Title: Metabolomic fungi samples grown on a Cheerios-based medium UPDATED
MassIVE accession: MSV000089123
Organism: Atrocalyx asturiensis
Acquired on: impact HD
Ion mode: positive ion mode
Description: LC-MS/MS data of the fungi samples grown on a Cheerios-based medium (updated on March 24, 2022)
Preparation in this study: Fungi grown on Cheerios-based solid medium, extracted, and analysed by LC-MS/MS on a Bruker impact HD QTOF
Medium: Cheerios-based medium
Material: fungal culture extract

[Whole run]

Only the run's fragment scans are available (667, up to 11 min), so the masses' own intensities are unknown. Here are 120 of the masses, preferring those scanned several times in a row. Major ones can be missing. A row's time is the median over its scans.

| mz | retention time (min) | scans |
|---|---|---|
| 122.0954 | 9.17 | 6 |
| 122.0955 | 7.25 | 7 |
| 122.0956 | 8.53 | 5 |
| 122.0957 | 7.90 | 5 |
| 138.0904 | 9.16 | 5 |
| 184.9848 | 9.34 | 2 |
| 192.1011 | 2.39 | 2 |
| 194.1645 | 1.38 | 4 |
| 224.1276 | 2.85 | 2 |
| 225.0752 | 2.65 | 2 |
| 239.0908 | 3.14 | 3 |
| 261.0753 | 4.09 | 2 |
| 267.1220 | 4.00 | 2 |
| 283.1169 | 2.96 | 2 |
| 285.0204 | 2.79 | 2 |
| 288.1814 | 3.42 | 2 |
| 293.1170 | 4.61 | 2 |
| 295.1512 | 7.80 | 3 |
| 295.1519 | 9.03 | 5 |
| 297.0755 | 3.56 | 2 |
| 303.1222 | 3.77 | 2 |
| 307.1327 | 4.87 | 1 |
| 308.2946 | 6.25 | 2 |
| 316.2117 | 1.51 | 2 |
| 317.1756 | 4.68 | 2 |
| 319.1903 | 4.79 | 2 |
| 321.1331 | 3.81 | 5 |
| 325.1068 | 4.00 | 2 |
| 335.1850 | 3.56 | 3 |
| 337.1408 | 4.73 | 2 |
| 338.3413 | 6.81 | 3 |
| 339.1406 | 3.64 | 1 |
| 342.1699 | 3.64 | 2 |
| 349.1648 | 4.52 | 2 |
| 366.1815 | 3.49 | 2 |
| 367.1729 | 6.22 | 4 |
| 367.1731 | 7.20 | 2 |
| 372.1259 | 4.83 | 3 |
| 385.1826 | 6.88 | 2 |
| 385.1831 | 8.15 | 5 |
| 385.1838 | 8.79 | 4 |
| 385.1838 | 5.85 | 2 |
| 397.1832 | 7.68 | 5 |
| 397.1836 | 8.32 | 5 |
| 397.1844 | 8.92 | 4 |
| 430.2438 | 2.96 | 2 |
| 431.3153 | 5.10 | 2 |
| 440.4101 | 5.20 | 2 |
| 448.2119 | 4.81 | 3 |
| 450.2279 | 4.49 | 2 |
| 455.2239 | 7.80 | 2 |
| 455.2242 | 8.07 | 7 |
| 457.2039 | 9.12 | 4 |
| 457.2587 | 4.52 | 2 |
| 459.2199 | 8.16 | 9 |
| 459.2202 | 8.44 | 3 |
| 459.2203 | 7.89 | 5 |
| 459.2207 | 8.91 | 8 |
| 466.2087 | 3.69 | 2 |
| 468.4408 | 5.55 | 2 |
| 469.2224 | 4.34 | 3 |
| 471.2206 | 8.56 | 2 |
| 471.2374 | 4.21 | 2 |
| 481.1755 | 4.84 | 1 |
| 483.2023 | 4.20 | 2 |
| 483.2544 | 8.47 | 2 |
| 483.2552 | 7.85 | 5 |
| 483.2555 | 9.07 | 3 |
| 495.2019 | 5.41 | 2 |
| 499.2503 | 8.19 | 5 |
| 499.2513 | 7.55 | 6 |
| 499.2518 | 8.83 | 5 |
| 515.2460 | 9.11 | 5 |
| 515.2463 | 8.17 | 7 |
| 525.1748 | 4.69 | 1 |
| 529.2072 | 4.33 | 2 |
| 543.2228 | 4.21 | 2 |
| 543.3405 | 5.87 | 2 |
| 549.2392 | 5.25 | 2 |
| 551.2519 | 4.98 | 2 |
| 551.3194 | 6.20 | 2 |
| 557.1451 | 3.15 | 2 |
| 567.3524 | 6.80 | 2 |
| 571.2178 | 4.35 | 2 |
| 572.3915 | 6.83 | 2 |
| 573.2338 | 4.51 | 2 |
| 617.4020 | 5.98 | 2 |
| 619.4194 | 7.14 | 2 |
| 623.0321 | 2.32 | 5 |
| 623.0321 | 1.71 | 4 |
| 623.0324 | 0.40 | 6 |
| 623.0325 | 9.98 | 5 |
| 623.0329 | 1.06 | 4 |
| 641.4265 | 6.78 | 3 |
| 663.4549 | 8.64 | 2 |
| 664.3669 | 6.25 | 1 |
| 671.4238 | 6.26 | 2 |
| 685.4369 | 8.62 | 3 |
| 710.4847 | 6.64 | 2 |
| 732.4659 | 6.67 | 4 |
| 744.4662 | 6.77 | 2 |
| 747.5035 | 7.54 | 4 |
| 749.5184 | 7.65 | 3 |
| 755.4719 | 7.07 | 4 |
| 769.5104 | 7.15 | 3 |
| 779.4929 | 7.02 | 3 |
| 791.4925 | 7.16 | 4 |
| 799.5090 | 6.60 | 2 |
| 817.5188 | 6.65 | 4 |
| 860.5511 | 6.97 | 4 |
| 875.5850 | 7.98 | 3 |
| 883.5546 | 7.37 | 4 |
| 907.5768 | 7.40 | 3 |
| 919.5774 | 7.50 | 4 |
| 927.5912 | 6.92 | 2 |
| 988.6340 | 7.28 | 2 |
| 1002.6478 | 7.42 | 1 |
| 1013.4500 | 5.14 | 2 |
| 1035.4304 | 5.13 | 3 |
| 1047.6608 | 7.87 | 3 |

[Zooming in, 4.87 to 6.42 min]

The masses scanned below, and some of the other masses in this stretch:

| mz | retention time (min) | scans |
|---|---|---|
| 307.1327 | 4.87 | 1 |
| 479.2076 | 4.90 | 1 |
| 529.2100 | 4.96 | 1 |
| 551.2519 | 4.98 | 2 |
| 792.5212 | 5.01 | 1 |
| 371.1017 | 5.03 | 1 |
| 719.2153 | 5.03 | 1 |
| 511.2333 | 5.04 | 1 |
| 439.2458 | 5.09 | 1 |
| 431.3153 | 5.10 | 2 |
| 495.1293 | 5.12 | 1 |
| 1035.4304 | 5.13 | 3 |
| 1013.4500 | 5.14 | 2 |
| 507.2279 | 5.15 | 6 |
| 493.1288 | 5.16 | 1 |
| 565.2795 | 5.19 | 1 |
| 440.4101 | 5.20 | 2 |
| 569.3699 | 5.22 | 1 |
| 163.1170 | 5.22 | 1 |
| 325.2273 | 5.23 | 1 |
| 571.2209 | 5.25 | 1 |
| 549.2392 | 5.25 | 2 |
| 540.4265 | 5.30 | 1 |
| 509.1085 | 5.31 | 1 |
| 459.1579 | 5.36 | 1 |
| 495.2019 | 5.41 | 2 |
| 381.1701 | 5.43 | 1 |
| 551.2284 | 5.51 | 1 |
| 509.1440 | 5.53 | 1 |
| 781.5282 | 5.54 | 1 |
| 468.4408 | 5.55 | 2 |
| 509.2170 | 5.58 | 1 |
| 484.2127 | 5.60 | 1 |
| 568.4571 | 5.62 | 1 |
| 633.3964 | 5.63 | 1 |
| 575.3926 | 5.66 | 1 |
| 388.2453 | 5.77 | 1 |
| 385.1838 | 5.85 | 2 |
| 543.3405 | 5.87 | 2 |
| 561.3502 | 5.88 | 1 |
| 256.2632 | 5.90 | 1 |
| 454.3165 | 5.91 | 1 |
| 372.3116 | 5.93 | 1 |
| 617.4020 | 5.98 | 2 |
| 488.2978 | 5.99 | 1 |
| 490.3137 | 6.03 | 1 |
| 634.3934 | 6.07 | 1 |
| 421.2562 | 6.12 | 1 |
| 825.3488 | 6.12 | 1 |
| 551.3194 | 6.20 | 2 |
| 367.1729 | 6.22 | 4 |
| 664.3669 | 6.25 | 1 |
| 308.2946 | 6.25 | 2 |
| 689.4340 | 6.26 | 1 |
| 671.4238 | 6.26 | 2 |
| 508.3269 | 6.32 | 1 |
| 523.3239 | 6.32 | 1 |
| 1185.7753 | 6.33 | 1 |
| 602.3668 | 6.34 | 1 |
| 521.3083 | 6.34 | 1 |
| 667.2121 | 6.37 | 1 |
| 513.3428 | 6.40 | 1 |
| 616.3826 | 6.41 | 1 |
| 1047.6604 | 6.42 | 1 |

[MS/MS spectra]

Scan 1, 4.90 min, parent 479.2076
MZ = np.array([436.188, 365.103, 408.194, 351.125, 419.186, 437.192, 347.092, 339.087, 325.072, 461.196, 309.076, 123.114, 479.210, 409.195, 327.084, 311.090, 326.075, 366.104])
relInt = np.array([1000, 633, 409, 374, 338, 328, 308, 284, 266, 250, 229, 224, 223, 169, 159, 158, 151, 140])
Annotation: Precursor loses H2O to 461.196. Tentative formulas, best first: C29H27N4O3+ 0.15. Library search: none.

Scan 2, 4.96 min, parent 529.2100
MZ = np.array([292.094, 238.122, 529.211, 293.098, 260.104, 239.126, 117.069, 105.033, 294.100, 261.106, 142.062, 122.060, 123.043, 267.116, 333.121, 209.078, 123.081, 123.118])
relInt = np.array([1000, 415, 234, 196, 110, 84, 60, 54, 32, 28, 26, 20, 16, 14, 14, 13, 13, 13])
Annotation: C32H30N2O4, [M+Na]+: Asperphenamate or an isomer (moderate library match). O=C(NC(COC(=O)C(Cc1ccccc1)NC(=O)c1ccccc1)Cc1ccccc1)c1ccccc1.
Peak assignments: m/z 105.033 C7H5O+; m/z 117.069 C9H9+; m/z 122.060 C7H8NO+; m/z 238.122 C16H16NO+; m/z 529.211 C32H30N2NaO4+ precursor

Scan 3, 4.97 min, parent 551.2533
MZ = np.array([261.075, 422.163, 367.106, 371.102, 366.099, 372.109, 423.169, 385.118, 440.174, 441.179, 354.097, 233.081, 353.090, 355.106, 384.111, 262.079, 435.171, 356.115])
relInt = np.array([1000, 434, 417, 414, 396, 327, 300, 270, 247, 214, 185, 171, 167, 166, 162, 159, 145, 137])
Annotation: C34H35N2O5+; most likely C34H34N2O5 as [M+H]+. No structure assigned.
Peak assignments: m/z 233.081 C13H13O4+; m/z 261.075 C14H13O5+; m/z 353.090 C22H13N2O3+; m/z 354.097 C22H14N2O3+•; m/z 355.106 C22H15N2O3+; m/z 366.099 C23H14N2O3+•; m/z 367.106 C23H15N2O3+; m/z 371.102 C22H15N2O4+; m/z 372.109 C22H16N2O4+•; m/z 384.111 C23H16N2O4+•; m/z 385.118 C23H17N2O4+; m/z 435.171 C33H23O+; m/z 440.174 C32H24O2+•

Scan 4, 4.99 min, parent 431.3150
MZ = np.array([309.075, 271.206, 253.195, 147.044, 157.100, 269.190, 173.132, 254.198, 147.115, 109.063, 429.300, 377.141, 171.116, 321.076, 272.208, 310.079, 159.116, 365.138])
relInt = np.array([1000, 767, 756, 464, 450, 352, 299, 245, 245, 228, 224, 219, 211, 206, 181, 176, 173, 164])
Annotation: The ion is C27H43O4+.
Peak assignments: m/z 109.063 C7H9O+; m/z 147.044 C9H7O2+; m/z 147.115 C11H15+; m/z 157.100 C12H13+; m/z 159.116 C12H15+; m/z 171.116 C13H15+; m/z 173.132 C13H17+; m/z 253.195 C19H25+; m/z 269.190 C19H25O+; m/z 271.206 C19H27O+

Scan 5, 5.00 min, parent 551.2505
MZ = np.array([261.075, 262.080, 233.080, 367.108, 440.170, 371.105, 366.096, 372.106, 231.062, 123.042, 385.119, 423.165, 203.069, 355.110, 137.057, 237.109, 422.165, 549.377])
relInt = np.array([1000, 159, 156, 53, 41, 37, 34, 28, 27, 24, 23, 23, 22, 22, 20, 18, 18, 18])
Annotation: C34H35N2O5+; most likely C34H34N2O5 as [M+H]+. No structure assigned. A better scan would help confirm this.
Peak assignments: m/z 233.080 C13H13O4+; m/z 261.075 C14H13O5+; m/z 367.108 C23H15N2O3+

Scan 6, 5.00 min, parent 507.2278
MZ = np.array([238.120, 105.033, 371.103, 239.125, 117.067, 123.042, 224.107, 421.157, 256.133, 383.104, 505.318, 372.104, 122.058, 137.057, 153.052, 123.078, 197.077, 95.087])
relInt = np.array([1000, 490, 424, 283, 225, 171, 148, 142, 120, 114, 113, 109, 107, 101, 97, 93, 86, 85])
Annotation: Likely Asperphenamate, O=C(NC(COC(=O)C(Cc1ccccc1)NC(=O)c1ccccc1)Cc1ccccc1)c1ccccc1 (C32H30N2O4, [M+H]+).
Ranked candidates for C32H30N2O4 [M+H]+: Asperphenamate, O=C(NC(COC(=O)C(Cc1ccccc1)NC(=O)c1ccccc1)Cc1ccccc1)c1ccccc1, p=79%; none of these, p=21%
Peak assignments: m/z 105.033 C7H5O+ benzoyl; m/z 122.058 C7H8NO+ (*NC(=O)c1ccccc1); m/z 153.052 C8H9O3+; m/z 238.120 C16H16NO+ (*CC(Cc1ccccc1)NC(=O)c1ccccc1); m/z 256.133 C16H18NO2+; m/z 371.103 C22H15N2O4+

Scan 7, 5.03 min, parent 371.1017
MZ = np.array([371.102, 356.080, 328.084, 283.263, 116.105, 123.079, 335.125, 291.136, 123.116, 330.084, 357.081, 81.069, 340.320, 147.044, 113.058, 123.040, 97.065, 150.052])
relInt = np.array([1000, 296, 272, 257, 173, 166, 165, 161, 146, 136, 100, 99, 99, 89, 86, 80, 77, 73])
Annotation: Precursor loses HCl to 335.125. Fragments with one fitting formula: 123.116 C9H15+, 81.069 C6H9+. No formula scored well. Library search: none.

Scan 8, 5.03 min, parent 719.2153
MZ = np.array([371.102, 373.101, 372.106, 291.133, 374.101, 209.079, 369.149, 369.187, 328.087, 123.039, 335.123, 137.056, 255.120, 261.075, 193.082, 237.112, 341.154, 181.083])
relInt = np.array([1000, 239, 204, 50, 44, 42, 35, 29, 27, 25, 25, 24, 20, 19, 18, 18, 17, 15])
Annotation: Tentative formulas, best first: C29H39N2O19+ 0.10. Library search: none.

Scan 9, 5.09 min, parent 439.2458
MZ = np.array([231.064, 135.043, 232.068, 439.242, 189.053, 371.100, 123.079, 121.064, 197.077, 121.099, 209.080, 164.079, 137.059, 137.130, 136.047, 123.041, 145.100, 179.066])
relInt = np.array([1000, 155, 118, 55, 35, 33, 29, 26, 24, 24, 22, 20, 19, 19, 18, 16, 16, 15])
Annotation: Ion formula probably C27H35O5+.
Peak assignments: m/z 135.043 C8H7O2+; m/z 231.064 C13H11O4+; m/z 439.242 C27H35O5+ precursor

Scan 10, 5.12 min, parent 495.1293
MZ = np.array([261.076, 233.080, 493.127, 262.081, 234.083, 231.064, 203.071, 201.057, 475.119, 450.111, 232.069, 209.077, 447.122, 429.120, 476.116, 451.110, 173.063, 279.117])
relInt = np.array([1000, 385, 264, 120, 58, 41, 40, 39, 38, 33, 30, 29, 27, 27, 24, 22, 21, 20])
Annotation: Ion formula probably C26H23O10+.
Peak assignments: m/z 231.064 C13H11O4+; m/z 233.080 C13H13O4+; m/z 261.076 C14H13O5+

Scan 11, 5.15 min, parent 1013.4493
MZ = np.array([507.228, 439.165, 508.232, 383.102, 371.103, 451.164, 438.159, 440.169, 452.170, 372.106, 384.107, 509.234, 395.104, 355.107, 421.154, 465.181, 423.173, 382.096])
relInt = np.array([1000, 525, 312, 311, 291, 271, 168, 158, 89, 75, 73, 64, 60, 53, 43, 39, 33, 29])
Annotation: Appears at about the same time as scan 6, and the two masses fit one molecule, C32H30N2O4, as [M+H]+ there and [2M+H]+ here. The ion is then C64H61N4O8+.
Peak assignments: m/z 395.104 C29H15O2+; m/z 438.159 C30H20N3O+

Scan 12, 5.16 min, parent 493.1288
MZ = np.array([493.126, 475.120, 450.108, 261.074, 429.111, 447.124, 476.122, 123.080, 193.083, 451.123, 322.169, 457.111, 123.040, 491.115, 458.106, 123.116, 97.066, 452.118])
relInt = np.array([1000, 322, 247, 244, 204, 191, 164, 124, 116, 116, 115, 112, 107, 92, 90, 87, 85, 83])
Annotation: Ion formula probably C30H21O7+.

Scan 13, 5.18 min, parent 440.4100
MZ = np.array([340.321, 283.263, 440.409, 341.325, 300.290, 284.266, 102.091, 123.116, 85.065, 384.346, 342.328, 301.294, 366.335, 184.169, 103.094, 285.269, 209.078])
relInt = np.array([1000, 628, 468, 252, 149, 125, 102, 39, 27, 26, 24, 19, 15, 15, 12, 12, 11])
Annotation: C27H54NO3+; most likely C27H53NO3 as [M+H]+. No structure assigned.
Ranked candidates for C27H53NO3 [M+H]+: CCCCCCCCCCCCCCCC(=O)OCCN1C(C)(C)CC(O)CC1(C)C (in silico), p=20%; none of these, p=80%
Peak assignments: m/z 102.091 C5H12NO+; m/z 283.263 C18H35O2+; m/z 300.290 C18H38NO2+; m/z 340.321 C21H42NO2+; m/z 440.409 C27H54NO3+ precursor

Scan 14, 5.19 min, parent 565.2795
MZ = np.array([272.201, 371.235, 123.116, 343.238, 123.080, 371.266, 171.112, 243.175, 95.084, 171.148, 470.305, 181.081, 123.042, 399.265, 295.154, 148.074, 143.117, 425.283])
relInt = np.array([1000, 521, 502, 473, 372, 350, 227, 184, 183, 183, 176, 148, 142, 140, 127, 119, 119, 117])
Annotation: Fragments with one fitting formula: 123.116 C9H15+, 123.080 C8H11O+. No formula scored well. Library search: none.

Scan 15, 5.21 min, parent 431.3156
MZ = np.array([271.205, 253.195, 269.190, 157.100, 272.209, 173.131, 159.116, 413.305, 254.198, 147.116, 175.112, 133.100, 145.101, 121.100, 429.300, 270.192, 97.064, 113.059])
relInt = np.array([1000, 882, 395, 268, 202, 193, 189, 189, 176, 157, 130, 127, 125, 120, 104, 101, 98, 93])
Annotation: Level 3: related to the [M+H]+ ion of diosgenin, CC1CCC2(OC1)OC1CC3C4CC=C5CC(O)CCC5(C)C4CCC3(C)C1C2C, with +O (+15.9949 Da). Likely C27H42O4, observed as [M+H]+. Most simply an extra oxygen (hydroxylated or oxidized form), position undetermined. The link is tentative.
Peak assignments: m/z 97.064 C6H9O+; m/z 121.100 C9H13+; m/z 133.100 C10H13+; m/z 145.101 C11H13+; m/z 147.116 C11H15+; m/z 157.100 C12H13+; m/z 159.116 C12H15+; m/z 173.131 C13H17+; m/z 175.112 C12H15O+; m/z 253.195 C19H25+; m/z 269.190 C19H25O+; m/z 271.205 C19H27O+

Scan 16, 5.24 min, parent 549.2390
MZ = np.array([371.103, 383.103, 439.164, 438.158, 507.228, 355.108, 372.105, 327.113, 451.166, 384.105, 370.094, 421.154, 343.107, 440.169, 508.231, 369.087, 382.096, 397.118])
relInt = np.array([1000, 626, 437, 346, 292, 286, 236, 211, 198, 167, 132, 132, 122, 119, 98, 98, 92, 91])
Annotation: C34H33N2O5+; most likely C34H32N2O5 as [M+H]+. No structure assigned. This ion alone may not settle the call.
Peak assignments: m/z 369.087 C22H13N2O4+; m/z 383.103 C23H15N2O4+; m/z 397.118 C24H17N2O4+; m/z 451.166 C33H23O2+; m/z 507.228 C32H31N2O4+ loss of C2H2O

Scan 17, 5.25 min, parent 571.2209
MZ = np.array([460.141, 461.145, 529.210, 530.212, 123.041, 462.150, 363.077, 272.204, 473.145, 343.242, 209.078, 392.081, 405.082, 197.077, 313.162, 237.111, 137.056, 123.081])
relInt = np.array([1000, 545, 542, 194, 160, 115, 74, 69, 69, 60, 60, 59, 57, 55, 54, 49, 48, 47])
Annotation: Appears at about the same time as scan 16, and together they fit one molecule, C34H32N2O5, as [M+H]+ there and [M+Na]+ here. So this ion is probably C34H32N2NaO5+.
Ranked candidates for C34H32N2O5 [M+Na]+: C=CC(C)(C)n1cc(C2=C(O)C(=O)C(c3c(CC=C(C)C)[nH]c4ccccc34)=C(OC(C)=O)C2=O)c2ccccc21, p=14%; Asterriquinone SU-5500, CC(=O)OC1=C(c2c(CC=C(C)C)[nH]c3ccccc23)C(=O)C(O)=C(c2c(CC=C(C)C)[nH]c3ccccc23)C1=O, p=5%; ARQ monoacetate, C=CC(C)(C)n1cc(C2=C(O)C(=O)C(c3cn(C(C)(C)C=C)c4ccccc34)=C(OC(C)=O)C2=O)c2ccccc21, p=5%; C=CC(C)(C)n1cc(C2=C(OC(C)=O)C(=O)C(c3c[nH]c4c(CC=C(C)C)cccc34)=C(O)C2=O)c2ccccc21 (in silico), p=4%; none of these, p=72%
Peak assignments: m/z 197.077 C8H14NaO4+; m/z 237.111 C13H17O4+

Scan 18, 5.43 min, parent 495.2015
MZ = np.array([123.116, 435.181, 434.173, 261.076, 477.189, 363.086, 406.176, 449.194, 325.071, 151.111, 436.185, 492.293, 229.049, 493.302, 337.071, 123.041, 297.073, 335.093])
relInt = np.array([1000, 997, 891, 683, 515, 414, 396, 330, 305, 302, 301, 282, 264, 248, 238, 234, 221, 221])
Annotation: Precursor loses H2O to 477.189, CH2O2 to 449.194. Fragments with one fitting formula: 123.116 C9H15+. Tentative formulas, best first: C29H27N4O4+ 0.12. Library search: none.

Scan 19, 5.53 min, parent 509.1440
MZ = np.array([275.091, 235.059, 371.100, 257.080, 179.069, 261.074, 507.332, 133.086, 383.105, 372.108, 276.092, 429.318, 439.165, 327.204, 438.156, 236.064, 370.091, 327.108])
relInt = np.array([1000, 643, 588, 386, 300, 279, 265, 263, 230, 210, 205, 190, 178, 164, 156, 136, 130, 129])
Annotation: Ion formula probably C27H25O10+.
Ranked candidates for C27H24O10 [M+H]+: Neofusnaphthoquinone A, CCc1c(OC)cc2c(c1O)C(O)=C(C(C)c1c(OC)cc3c(c1O)C(=O)C=C(OC)C3=O)C(=O)C2=O, p=26%; none of these, p=74%
Peak assignments: m/z 133.086 C6H13O3+; m/z 179.069 C10H11O3+; m/z 235.059 C12H11O5+; m/z 257.080 C15H13O4+; m/z 261.074 C14H13O5+; m/z 275.091 C15H15O5+; m/z 327.108 C15H19O8+

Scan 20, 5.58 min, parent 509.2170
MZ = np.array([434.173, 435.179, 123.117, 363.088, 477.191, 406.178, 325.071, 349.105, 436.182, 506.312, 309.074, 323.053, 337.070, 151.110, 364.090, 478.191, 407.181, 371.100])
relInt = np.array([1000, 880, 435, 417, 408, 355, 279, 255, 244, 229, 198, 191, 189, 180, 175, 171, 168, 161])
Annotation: Ion formula probably C29H33O8+.
Peak assignments: m/z 123.117 C9H15+; m/z 151.110 C10H15O+; m/z 309.074 C18H13O5+; m/z 323.053 C18H11O6+; m/z 325.071 C18H13O6+; m/z 337.070 C19H13O6+; m/z 349.105 C21H17O5+; m/z 406.178 C25H26O5+•; m/z 434.173 C26H26O6+•; m/z 435.179 C26H27O6+ loss of C3H6O2; m/z 477.191 C28H29O7+ loss of CH4O

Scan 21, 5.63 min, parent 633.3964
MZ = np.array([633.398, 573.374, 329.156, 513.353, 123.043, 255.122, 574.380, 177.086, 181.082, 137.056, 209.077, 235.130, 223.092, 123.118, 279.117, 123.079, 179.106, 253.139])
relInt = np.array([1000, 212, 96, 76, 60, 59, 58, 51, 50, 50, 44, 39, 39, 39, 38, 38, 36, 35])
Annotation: Ion formula probably C34H58NaO9+.
Peak assignments: m/z 123.079 C8H11O+; m/z 137.056 C6H10NaO2+; m/z 177.086 C9H14NaO2+; m/z 179.106 C11H15O2+; m/z 181.082 C8H14NaO3+; m/z 209.077 C9H14NaO4+; m/z 223.092 C10H16NaO4+; m/z 253.139 C12H22NaO4+; m/z 255.122 C13H19O5+; m/z 633.398 C34H58NaO9+ precursor

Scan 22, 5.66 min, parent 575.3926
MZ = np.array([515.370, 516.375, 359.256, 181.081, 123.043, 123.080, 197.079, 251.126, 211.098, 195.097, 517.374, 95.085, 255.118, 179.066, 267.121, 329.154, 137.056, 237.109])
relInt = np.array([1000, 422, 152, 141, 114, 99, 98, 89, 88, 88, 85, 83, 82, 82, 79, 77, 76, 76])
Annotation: Ion formula probably C32H56NaO7+.
Peak assignments: m/z 95.085 C7H11+; m/z 123.080 C8H11O+; m/z 137.056 C6H10NaO2+; m/z 179.066 C8H12NaO3+; m/z 181.081 C8H14NaO3+; m/z 195.097 C9H16NaO3+; m/z 197.079 C10H13O4+; m/z 255.118 C11H20NaO5+; m/z 267.121 C14H19O5+; m/z 329.154 C14H26NaO7+

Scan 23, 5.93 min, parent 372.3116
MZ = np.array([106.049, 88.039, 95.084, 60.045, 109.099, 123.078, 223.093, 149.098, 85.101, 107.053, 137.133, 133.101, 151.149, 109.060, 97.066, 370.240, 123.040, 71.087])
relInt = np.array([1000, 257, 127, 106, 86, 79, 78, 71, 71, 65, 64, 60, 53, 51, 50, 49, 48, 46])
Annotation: The ion is C21H42NO4+.
Peak assignments: m/z 60.045 C2H6NO+; m/z 85.101 C6H13+; m/z 88.039 C3H6NO2+; m/z 95.084 C7H11+; m/z 106.049 C3H8NO3+; m/z 109.099 C8H13+; m/z 133.101 C10H13+

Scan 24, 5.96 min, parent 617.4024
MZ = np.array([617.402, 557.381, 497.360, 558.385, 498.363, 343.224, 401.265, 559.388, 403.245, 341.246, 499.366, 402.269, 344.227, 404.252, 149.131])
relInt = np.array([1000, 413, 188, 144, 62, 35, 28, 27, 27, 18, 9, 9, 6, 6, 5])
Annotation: C34H58NaO8+; most likely C34H58O8 as [M+Na]+. No structure assigned. Likely class: Prenol lipids.
Ranked candidates for C34H58O8 [M+Na]+: Dereplicator Identification - (+)-eurylene|eurylene, CC(=O)OC(CCC(OC(C)=O)C1(C)CCC(C(C)(O)CCC=C(C)C)O1)C1(C)CCC(C(C)(O)CCC=C(C)C)O1, p=6%; CC(=O)OC1(C)CCC2OC(C)(C)C(O)CCC2(C)C1CCC1C(C)(OC(C)=O)CCC2OC(C)(C)C(O)CCC21C, p=4%; none of these, p=90%
Peak assignments: m/z 341.246 C23H33O2+; m/z 617.402 C34H58NaO8+ precursor

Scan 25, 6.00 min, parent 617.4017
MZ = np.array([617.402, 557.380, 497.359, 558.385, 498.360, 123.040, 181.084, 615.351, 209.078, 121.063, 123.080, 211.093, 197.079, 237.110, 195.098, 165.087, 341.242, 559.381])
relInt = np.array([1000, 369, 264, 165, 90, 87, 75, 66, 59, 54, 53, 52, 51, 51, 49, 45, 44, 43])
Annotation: Ion formula probably C34H58NaO8+.
Peak assignments: m/z 121.063 C8H9O+; m/z 123.080 C8H11O+; m/z 165.087 C8H14NaO2+; m/z 181.084 C10H13O3+; m/z 195.098 C9H16NaO3+; m/z 197.079 C10H13O4+; m/z 209.078 C9H14NaO4+; m/z 211.093 C9H16NaO4+; m/z 341.242 C21H34NaO2+; m/z 617.402 C34H58NaO8+ precursor

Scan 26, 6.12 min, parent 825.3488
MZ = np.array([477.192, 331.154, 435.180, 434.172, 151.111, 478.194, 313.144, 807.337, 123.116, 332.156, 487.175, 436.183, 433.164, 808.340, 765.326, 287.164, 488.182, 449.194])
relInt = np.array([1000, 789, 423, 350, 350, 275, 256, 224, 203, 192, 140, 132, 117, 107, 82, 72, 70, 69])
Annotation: Precursor loses H2O to 807.337. Fragments with one fitting formula: 123.116 C9H15+. No formula scored well. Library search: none.

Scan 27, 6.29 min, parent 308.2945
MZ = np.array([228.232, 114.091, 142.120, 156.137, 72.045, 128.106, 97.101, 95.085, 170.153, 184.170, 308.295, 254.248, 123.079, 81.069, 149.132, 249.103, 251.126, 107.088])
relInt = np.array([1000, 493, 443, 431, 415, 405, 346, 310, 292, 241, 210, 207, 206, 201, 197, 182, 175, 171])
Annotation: The ion is C20H38NO+.
Peak assignments: m/z 72.045 C3H6NO+; m/z 81.069 C6H9+; m/z 95.085 C7H11+; m/z 97.101 C7H13+; m/z 114.091 C6H12NO+; m/z 123.079 C8H11O+; m/z 128.106 C7H14NO+; m/z 149.132 C11H17+; m/z 156.137 C9H18NO+; m/z 170.153 C10H20NO+; m/z 228.232 C14H30NO+ loss of C6H8; m/z 254.248 C16H32NO+ loss of C4H6; m/z 308.295 C20H38NO+ precursor

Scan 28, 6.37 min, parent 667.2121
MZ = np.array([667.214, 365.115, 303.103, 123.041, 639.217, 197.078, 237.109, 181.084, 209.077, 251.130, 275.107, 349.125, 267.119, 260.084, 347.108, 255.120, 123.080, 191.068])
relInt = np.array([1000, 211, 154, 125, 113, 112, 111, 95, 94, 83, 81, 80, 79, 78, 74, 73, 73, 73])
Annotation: Fragments with one fitting formula: 123.080 C8H11O+. No formula scored well. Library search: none.

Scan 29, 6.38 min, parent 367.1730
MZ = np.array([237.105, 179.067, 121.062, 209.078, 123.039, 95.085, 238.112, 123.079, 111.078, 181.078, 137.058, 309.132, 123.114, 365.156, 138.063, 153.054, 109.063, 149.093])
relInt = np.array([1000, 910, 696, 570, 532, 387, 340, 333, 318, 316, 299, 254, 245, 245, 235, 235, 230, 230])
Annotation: Ion formula probably C19H27O7+. A better scan would help confirm this. Much of the strong signal is not assigned to this ion.

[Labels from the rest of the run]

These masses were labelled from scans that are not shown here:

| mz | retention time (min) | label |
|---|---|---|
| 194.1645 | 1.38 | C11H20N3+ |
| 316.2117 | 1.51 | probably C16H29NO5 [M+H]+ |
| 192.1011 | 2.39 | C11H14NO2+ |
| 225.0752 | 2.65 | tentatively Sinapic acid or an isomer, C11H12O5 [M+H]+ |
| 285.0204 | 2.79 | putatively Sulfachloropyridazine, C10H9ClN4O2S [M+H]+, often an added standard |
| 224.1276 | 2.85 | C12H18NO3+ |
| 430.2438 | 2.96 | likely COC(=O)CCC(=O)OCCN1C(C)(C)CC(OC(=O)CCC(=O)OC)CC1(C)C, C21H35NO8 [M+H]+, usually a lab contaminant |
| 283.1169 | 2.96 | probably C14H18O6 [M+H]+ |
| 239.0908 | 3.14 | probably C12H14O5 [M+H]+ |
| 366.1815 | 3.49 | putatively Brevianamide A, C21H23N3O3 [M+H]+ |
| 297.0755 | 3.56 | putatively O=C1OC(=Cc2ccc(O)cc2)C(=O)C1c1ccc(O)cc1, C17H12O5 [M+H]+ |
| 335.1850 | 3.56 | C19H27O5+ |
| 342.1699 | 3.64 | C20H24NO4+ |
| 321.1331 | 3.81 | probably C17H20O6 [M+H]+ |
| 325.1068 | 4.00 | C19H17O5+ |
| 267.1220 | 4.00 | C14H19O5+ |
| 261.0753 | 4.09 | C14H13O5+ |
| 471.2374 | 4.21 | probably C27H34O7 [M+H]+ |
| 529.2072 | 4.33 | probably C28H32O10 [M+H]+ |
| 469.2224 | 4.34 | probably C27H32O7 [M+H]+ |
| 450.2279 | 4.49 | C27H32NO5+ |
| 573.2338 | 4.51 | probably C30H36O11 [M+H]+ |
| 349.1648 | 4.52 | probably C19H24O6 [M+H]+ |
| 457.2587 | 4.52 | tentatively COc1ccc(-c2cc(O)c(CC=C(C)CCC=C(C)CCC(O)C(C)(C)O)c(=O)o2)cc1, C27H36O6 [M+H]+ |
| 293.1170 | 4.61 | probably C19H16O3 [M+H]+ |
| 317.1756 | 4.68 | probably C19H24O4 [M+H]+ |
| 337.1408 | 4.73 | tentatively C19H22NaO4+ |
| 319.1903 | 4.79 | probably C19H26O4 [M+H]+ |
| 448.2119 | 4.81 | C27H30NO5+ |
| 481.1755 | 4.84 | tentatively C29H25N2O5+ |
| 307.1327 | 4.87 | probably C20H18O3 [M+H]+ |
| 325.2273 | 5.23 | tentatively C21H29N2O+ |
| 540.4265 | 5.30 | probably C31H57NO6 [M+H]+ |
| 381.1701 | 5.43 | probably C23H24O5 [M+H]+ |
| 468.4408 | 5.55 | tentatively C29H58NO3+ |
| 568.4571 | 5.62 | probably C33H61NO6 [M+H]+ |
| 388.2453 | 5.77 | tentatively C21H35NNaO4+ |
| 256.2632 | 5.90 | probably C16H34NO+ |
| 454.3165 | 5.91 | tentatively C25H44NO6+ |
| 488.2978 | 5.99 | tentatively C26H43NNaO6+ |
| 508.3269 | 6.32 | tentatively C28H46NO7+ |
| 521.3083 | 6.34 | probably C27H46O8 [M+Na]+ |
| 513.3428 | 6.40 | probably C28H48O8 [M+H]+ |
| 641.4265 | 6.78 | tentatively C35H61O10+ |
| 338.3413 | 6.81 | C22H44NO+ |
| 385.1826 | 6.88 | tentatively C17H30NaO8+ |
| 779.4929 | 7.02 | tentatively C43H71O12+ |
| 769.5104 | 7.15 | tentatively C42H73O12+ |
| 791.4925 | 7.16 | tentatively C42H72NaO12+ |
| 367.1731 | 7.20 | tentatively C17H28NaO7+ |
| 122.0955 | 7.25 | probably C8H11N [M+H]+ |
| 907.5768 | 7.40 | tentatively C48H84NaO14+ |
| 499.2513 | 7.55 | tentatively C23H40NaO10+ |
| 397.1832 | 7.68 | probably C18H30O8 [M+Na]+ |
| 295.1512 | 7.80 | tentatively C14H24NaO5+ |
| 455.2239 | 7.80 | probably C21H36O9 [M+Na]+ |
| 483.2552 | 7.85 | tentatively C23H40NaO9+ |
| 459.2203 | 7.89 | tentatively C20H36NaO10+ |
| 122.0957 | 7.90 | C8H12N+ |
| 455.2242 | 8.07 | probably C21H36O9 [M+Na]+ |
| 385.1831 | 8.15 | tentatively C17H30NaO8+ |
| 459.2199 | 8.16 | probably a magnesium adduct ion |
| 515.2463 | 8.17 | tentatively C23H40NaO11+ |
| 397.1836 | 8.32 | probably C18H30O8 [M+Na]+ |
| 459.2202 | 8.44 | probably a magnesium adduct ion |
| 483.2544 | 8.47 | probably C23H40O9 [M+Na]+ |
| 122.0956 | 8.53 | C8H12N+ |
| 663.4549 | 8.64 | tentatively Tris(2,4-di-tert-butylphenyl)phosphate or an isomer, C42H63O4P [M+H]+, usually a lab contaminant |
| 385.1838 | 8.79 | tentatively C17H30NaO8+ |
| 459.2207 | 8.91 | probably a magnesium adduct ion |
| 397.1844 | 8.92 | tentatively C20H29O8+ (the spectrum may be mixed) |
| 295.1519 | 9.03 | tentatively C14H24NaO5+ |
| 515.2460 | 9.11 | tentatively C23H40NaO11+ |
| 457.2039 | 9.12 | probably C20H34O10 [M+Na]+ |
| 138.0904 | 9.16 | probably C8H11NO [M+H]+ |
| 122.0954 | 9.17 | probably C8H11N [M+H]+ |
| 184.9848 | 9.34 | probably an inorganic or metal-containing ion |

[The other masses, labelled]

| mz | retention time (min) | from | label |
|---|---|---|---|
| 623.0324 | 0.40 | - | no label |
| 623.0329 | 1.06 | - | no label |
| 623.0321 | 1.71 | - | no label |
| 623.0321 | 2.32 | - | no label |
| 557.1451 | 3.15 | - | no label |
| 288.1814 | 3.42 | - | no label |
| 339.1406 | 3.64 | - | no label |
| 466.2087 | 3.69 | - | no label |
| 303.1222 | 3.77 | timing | probably [M+H-H2O]+ of the molecule that gives 321.1331 (C17H20O6) |
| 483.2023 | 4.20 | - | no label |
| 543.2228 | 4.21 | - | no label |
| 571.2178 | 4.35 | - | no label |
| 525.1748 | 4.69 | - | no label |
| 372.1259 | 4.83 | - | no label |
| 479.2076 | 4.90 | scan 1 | no label |
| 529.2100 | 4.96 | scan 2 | tentatively Asperphenamate or an isomer, C32H30N2O4 [M+Na]+ |
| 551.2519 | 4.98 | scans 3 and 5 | probably C34H34N2O5 [M+H]+ |
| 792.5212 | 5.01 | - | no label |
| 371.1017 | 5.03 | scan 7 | no label |
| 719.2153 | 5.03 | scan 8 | no label |
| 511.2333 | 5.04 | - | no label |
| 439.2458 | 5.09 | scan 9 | tentatively C27H35O5+ |
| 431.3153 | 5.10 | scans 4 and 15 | probably C27H42O4 [M+H]+ |
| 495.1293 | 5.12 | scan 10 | tentatively C26H23O10+ |
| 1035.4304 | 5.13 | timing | probably [2M+Na]+ of the molecule that gives 507.2279 (likely Asperphenamate) |
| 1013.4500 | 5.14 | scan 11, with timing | probably [2M+H]+ of the molecule that gives 507.2279 (likely Asperphenamate) |
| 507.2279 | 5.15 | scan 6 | likely Asperphenamate, C32H30N2O4 [M+H]+ |
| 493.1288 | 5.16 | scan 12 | tentatively C30H21O7+ |
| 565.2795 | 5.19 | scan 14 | no label |
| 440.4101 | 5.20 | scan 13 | probably C27H53NO3 [M+H]+ |
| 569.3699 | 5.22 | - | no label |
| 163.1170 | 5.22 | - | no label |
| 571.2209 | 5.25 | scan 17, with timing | probably [M+Na]+ of the molecule that gives 549.2392 (C34H32N2O5) |
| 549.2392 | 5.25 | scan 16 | probably C34H32N2O5 [M+H]+ |
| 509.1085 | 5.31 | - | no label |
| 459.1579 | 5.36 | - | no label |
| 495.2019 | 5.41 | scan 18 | no label |
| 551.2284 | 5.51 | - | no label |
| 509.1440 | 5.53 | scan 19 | tentatively C27H25O10+ |
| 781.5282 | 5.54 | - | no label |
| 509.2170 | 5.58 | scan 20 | tentatively C29H33O8+ |
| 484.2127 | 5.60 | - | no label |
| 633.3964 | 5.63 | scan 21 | tentatively C34H58NaO9+ |
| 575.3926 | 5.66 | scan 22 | tentatively C32H56NaO7+ |
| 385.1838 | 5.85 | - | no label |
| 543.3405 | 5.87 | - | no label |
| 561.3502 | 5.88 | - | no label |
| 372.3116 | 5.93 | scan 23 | C21H42NO4+ |
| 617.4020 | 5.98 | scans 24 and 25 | probably C34H58O8 [M+Na]+ |
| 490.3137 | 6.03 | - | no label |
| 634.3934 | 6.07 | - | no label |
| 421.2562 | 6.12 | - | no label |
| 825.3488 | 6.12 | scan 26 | no label |
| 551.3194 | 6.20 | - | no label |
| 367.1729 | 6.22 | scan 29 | tentatively C19H27O7+ (the spectrum may be mixed) |
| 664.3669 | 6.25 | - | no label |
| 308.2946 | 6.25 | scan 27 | C20H38NO+ |
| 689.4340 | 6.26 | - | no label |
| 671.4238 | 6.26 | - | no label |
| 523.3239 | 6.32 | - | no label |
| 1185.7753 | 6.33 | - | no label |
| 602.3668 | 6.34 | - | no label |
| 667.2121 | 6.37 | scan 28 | no label |
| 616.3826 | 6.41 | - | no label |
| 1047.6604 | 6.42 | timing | probably [2M+Na]+ of the molecule that gives 513.3428 (C28H48O8) |
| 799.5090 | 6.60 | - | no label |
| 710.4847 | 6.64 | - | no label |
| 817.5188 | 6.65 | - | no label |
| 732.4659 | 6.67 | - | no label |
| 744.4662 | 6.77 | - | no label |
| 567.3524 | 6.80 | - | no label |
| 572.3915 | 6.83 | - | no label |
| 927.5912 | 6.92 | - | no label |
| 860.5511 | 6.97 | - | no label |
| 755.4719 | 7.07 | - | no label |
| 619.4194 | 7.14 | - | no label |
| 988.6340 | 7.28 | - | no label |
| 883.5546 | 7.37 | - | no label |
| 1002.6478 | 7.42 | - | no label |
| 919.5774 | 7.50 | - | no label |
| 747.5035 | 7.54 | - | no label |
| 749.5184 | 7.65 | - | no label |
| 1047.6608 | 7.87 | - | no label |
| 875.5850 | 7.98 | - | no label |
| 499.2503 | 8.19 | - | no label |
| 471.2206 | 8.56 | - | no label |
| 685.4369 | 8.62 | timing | probably [M+Na]+ of the molecule that gives 663.4549 (tentatively Tris(2,4-di-tert-butylphenyl)phosphate or an isomer), usually a lab contaminant |
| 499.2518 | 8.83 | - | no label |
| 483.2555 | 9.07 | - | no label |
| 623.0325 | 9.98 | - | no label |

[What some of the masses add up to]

- At 3.81 min, 2 masses probably come from one molecule, C17H20O6: 321.1331 [M+H]+ and 303.1222 [M+H-H2O]+.
- At 5.15 min, 3 masses probably come from one molecule, likely Asperphenamate (C32H30N2O4): 507.2279 [M+H]+, 1013.4500 [2M+H]+ and 1035.4304 [2M+Na]+.
- At 5.25 min, 2 masses probably come from one molecule, C34H32N2O5: 549.2392 [M+H]+ and 571.2209 [M+Na]+.
- At 6.40 min, 2 masses probably come from one molecule, C28H48O8: 513.3428 [M+H]+ and 1047.6604 [2M+Na]+.
- At 8.64 min, 2 masses probably come from one molecule, tentatively Tris(2,4-di-tert-butylphenyl)phosphate or an isomer (C42H63O4P), usually a lab contaminant: 663.4549 [M+H]+ and 685.4369 [M+Na]+.